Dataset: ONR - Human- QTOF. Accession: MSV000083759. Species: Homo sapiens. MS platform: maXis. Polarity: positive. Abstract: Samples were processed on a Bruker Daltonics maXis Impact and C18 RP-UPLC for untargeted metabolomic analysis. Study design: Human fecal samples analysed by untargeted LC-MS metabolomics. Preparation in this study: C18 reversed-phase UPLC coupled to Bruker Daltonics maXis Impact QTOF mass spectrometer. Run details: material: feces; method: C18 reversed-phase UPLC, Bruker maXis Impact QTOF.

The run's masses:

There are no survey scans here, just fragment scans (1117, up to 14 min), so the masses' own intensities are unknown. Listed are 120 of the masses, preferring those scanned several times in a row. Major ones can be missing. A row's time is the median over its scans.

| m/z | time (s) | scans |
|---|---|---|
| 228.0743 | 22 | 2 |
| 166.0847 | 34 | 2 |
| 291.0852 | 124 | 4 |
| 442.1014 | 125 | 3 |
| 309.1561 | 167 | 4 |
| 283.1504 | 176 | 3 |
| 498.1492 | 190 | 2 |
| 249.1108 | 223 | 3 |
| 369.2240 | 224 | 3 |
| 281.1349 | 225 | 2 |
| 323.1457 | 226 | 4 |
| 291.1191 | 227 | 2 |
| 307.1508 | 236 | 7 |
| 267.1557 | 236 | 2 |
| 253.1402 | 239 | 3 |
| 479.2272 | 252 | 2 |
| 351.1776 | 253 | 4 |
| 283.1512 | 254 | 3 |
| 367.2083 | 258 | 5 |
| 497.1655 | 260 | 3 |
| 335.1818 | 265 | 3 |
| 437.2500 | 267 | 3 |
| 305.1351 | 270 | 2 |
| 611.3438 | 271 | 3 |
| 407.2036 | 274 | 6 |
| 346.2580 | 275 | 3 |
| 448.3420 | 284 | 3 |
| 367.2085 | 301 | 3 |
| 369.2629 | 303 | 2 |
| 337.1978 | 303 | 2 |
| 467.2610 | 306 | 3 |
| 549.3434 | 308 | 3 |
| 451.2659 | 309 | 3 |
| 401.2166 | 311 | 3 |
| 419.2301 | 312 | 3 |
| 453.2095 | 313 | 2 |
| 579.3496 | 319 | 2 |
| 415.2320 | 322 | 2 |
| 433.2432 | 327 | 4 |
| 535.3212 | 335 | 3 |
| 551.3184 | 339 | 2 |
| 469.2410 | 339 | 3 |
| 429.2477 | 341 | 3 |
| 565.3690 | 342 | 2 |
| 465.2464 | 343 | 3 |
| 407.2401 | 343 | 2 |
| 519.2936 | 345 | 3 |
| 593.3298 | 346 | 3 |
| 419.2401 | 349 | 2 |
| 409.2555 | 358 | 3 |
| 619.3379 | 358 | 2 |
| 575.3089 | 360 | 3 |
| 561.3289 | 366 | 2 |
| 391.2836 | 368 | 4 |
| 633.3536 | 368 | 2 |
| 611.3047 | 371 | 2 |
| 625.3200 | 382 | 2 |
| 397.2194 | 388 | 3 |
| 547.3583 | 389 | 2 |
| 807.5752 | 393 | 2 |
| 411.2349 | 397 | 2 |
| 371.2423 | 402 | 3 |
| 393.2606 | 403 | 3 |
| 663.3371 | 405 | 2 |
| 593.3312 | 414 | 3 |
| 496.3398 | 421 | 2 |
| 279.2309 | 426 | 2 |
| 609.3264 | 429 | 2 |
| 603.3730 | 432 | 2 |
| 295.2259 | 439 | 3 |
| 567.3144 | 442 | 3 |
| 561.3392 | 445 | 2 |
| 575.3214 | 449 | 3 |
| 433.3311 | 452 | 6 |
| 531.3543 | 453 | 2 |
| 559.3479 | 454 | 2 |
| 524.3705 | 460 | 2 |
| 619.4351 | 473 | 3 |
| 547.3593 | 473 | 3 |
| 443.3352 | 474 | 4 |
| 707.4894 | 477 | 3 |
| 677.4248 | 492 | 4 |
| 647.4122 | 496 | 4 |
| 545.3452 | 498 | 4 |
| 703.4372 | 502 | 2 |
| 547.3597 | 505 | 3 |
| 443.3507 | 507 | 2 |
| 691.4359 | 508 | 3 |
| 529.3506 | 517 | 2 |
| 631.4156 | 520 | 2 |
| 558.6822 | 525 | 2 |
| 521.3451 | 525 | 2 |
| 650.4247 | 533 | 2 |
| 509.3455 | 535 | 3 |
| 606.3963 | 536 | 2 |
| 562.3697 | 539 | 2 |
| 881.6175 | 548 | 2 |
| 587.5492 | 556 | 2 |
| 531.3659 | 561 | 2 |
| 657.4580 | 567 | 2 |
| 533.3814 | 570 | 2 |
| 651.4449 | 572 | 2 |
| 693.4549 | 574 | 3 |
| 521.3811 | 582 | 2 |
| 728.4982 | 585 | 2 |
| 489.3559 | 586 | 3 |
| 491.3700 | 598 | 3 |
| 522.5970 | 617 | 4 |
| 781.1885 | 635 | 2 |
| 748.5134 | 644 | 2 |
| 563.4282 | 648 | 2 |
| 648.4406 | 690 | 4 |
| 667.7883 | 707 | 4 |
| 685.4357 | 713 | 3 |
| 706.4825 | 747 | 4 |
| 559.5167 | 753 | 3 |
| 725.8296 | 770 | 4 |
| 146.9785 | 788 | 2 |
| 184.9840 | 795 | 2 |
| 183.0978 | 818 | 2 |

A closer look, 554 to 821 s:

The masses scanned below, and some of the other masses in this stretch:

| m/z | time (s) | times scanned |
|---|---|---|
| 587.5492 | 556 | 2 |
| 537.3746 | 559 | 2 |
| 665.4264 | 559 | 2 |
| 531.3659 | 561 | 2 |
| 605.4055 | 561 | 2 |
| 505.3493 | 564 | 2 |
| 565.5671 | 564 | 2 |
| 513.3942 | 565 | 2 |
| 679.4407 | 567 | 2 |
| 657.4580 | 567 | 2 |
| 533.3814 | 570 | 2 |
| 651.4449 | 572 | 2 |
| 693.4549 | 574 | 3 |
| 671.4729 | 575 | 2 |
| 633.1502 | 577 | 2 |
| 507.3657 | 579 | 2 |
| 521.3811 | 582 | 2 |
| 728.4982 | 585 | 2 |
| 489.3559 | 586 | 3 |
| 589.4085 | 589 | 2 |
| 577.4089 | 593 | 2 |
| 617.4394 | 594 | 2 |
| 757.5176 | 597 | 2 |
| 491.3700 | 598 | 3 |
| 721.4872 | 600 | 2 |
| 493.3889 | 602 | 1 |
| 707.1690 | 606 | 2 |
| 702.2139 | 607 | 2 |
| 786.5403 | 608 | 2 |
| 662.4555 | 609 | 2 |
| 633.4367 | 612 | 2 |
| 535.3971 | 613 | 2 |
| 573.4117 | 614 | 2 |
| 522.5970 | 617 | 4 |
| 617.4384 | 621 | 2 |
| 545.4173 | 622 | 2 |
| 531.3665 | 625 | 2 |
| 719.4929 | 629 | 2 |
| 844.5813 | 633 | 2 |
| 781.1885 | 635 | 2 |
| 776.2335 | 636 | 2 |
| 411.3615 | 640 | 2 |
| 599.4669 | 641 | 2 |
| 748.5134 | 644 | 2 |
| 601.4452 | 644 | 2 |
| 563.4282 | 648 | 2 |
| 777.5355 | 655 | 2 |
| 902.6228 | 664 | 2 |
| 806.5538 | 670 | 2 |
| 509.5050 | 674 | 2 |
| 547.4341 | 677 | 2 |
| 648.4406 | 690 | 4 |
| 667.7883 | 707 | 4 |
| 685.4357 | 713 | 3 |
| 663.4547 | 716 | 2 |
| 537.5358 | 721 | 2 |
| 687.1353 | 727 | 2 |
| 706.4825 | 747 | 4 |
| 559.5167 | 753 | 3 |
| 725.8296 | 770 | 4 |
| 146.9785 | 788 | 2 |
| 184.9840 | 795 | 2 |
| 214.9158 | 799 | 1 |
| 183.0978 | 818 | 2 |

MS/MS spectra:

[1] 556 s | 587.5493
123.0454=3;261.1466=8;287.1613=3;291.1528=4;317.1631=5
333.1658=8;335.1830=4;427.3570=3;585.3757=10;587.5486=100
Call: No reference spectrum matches. No confident formula.

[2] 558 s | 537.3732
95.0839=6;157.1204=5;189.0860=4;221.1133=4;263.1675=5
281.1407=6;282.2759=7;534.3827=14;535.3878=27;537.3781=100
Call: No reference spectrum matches. No confident formula. Small ions: 95.0839 C7H11+.

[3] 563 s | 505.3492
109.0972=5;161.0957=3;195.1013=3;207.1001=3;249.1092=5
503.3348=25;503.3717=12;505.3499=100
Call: Ion formula probably C30H49O6+. A better scan would help confirm this.

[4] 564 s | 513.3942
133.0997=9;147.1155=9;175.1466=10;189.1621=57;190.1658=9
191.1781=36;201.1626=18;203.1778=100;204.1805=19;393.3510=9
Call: Ion formula C33H53O4+; adduct and structure open. Class: Prenol lipids.
Annotated peaks:
133.0997 = C10H13+
147.1155 = C11H15+
175.1466 = C13H19+
189.1621 = C14H21+
191.1781 = C14H23+
201.1626 = C15H21+
203.1778 = C15H23+

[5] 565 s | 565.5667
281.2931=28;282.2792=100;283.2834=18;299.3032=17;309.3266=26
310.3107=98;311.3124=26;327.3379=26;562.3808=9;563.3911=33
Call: Ion formula probably C36H73N2O2+. A better scan would help confirm this.

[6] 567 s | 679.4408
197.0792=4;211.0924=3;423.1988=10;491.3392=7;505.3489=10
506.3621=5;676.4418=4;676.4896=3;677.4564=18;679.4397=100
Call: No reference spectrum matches. No confident formula.

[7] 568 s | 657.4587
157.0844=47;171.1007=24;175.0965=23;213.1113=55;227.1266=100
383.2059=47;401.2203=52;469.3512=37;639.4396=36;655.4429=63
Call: Ion formula probably C36H65O10+.
Annotated peaks:
157.0844 = C8H13O3+
171.1007 = C9H15O3+
213.1113 = C11H17O4+
227.1266 = C12H19O4+
639.4396 = C36H63O9+ (loss of H2O)

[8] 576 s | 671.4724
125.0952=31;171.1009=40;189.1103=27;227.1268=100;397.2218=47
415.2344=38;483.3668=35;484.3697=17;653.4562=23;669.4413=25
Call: Ion formula probably C37H67O10+.
Annotated peaks:
125.0952 = C8H13O+
171.1009 = C9H15O3+
189.1103 = C9H17O4+
227.1268 = C12H19O4+
653.4562 = C37H65O9+ (loss of H2O)

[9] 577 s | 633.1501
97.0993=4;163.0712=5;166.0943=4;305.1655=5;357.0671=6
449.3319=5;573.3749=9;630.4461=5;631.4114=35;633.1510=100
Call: Likely siloxane background ion. A better scan would help confirm this.

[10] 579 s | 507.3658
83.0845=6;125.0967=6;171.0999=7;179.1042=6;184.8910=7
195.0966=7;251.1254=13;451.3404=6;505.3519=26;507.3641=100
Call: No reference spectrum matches. No confident formula. Small ions: 83.0845 C6H11+.

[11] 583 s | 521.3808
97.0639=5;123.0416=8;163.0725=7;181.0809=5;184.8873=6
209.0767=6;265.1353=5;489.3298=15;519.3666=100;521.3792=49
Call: Ion formula probably C29H54NaO6+. A better scan would help confirm this.

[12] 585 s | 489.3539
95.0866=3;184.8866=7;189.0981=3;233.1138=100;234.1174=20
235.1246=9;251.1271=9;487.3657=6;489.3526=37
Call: Ion C28H50NaO5+, likely [M+Na]+ of C28H50O5; structure open. A better scan would help confirm this.

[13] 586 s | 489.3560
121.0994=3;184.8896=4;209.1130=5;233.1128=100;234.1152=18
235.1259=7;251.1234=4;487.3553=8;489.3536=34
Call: Ion C28H50NaO5+, likely [M+Na]+ of C28H50O5; structure open.
Annotated peaks:
209.1130 = C10H18NaO3+
233.1128 = C12H18NaO3+
251.1234 = C12H20NaO4+
489.3536 = precursor

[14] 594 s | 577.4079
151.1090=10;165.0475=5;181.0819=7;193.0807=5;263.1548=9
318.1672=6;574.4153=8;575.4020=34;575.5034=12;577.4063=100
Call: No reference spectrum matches. No confident formula.

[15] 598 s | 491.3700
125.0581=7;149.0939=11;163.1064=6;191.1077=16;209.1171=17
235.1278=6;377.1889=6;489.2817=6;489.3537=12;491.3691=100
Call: Ion formula probably C30H51O5+. A better scan would help confirm this.

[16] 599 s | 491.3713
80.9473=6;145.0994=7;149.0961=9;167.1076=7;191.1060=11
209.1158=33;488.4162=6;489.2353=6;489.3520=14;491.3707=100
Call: Ion formula probably C30H51O5+.

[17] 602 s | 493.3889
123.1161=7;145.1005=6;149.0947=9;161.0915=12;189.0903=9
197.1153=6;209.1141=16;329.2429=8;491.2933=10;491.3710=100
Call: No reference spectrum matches. Ranked ion formulas (unconfirmed): C30H53O5+, score 0.75. Top candidate: [M+H]+ of C30H52O5. If C30H53O5+: peaks explained: 209.1141 C12H17O3+, 197.1153 C11H17O3+, 189.0903 C12H13O2+, 149.0947 C10H13O+, 145.1005 C11H13+, 123.1161 C9H15+.

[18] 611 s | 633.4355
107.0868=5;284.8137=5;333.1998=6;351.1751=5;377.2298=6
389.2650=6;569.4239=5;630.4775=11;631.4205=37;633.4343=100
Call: Ion formula C37H61O8+; adduct and structure open. A better scan would help confirm this.

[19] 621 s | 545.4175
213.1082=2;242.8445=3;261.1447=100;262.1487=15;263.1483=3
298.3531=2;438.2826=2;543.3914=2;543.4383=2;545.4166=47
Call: Ion C32H58NaO5+, likely [M+Na]+ of C32H58O5; structure open.
Possible structures for C32H58O5 [M+Na]+ (probability):
CCCCCCCCCCCCCCCCCC(=O)OC1CCC(C)C23OC(C)C(CC(O)C12C)C3O (in silico) 4%
CCCCCCCCCCCCCCCCCC(=O)OC1CCC(O)C2CC(=O)OC(C)CCCCC12 (in silico) 3%
CCCCCCCCCCCCCCCCCOC1OC2OC3(C)CCC4C(C)CCC(C1C)C24OO3 (in silico) 3%
not listed 90%

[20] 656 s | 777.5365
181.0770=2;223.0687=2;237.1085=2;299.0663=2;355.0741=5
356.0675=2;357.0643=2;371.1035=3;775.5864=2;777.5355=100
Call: Ion formula probably C40H78N2O10P+.

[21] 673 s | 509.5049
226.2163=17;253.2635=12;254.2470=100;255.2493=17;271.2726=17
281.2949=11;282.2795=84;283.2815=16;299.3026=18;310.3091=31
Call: Ion formula C32H65N2O2+; adduct and structure open. A better scan would help confirm this.

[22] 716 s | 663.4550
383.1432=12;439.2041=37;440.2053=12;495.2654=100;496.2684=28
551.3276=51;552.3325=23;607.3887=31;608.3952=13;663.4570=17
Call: Likely Tris(2,4-di-tert-butylphenyl)phosphate, CC(C)(C)c1ccc(OP(=O)(Oc2ccc(C(C)(C)C)cc2C(C)(C)C)Oc2ccc(C(C)(C)C)cc2C(C)(C)C)c(C(C)(C)C)c1 (C42H63O4P, [M+H]+).

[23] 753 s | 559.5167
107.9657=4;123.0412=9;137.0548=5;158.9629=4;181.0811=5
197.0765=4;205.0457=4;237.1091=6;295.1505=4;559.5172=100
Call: Likely inorganic or metal-containing ion. A better scan would help confirm this.

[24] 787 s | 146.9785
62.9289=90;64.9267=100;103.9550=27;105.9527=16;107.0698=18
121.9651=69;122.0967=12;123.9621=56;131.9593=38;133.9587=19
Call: Likely inorganic or metal-containing ion.

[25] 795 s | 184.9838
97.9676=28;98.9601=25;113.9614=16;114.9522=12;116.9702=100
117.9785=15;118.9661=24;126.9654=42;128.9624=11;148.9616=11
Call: Likely inorganic or metal-containing ion.

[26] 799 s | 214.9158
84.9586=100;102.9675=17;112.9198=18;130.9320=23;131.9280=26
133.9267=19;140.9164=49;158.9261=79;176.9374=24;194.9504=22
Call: Likely inorganic or metal-containing ion.

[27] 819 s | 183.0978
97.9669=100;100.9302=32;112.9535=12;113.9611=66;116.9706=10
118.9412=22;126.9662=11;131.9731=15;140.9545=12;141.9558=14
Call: Likely inorganic or metal-containing ion.

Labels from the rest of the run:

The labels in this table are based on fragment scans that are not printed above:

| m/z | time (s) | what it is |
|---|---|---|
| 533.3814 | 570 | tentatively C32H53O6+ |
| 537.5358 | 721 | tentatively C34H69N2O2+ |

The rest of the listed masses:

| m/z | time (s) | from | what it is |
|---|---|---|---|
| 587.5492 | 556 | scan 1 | unlabelled |
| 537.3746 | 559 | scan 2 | unlabelled |
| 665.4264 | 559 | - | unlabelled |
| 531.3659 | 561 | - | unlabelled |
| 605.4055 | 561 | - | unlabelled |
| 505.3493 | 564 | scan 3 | tentatively C30H49O6+ |
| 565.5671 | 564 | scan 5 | tentatively C36H73N2O2+ |
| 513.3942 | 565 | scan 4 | C33H53O4+ |
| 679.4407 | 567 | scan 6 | unlabelled |
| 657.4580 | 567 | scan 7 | tentatively C36H65O10+ |
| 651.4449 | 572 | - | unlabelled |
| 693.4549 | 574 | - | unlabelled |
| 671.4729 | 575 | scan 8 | tentatively C37H67O10+ |
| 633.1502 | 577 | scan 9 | probably a siloxane background ion |
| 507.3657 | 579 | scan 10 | unlabelled |
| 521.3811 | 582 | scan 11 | tentatively C29H54NaO6+ |
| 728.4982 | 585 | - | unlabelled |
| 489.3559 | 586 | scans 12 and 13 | probably C28H50O5 [M+Na]+ |
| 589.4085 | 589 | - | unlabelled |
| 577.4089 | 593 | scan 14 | unlabelled |
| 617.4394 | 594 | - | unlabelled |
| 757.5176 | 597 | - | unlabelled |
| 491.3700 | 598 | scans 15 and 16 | tentatively C30H51O5+ |
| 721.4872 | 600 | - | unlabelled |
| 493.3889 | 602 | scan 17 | unlabelled |
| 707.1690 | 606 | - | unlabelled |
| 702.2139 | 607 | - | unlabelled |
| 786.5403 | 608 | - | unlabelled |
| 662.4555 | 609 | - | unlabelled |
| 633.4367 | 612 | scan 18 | probably C37H61O8+ |
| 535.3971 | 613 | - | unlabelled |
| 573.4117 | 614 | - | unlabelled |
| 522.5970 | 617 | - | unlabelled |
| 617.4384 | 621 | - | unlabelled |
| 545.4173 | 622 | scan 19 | probably C32H58O5 [M+Na]+ |
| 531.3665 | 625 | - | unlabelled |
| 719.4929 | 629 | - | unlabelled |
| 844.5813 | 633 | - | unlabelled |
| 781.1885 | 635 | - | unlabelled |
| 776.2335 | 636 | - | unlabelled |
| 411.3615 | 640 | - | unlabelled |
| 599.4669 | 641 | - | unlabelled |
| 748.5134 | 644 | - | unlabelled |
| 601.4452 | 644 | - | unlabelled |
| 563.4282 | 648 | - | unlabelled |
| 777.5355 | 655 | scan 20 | tentatively C40H78N2O10P+ |
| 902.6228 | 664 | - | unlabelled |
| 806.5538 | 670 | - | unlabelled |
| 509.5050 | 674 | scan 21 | probably C32H65N2O2+ |
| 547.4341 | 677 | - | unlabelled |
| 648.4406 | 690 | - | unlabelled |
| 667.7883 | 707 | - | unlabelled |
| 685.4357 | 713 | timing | probably [M+Na]+ of the molecule that gives 663.4547 (likely Tris(2,4-di-tert-butylphenyl)phosphate), usually a lab contaminant |
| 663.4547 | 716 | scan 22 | likely Tris(2,4-di-tert-butylphenyl)phosphate, C42H63O4P [M+H]+, usually a lab contaminant |
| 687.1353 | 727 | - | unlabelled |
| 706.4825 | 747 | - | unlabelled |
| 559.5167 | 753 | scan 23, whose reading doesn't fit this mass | unlabelled |
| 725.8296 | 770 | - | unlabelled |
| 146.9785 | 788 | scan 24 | probably an inorganic or metal-containing ion |
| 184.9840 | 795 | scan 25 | probably an inorganic or metal-containing ion |
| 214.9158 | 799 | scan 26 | probably an inorganic or metal-containing ion |
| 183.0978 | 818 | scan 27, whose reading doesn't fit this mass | unlabelled |

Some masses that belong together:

- At 716 s, 2 masses probably come from one molecule, likely Tris(2,4-di-tert-butylphenyl)phosphate (C42H63O4P), usually a lab contaminant: 663.4547 [M+H]+ and 685.4357 [M+Na]+.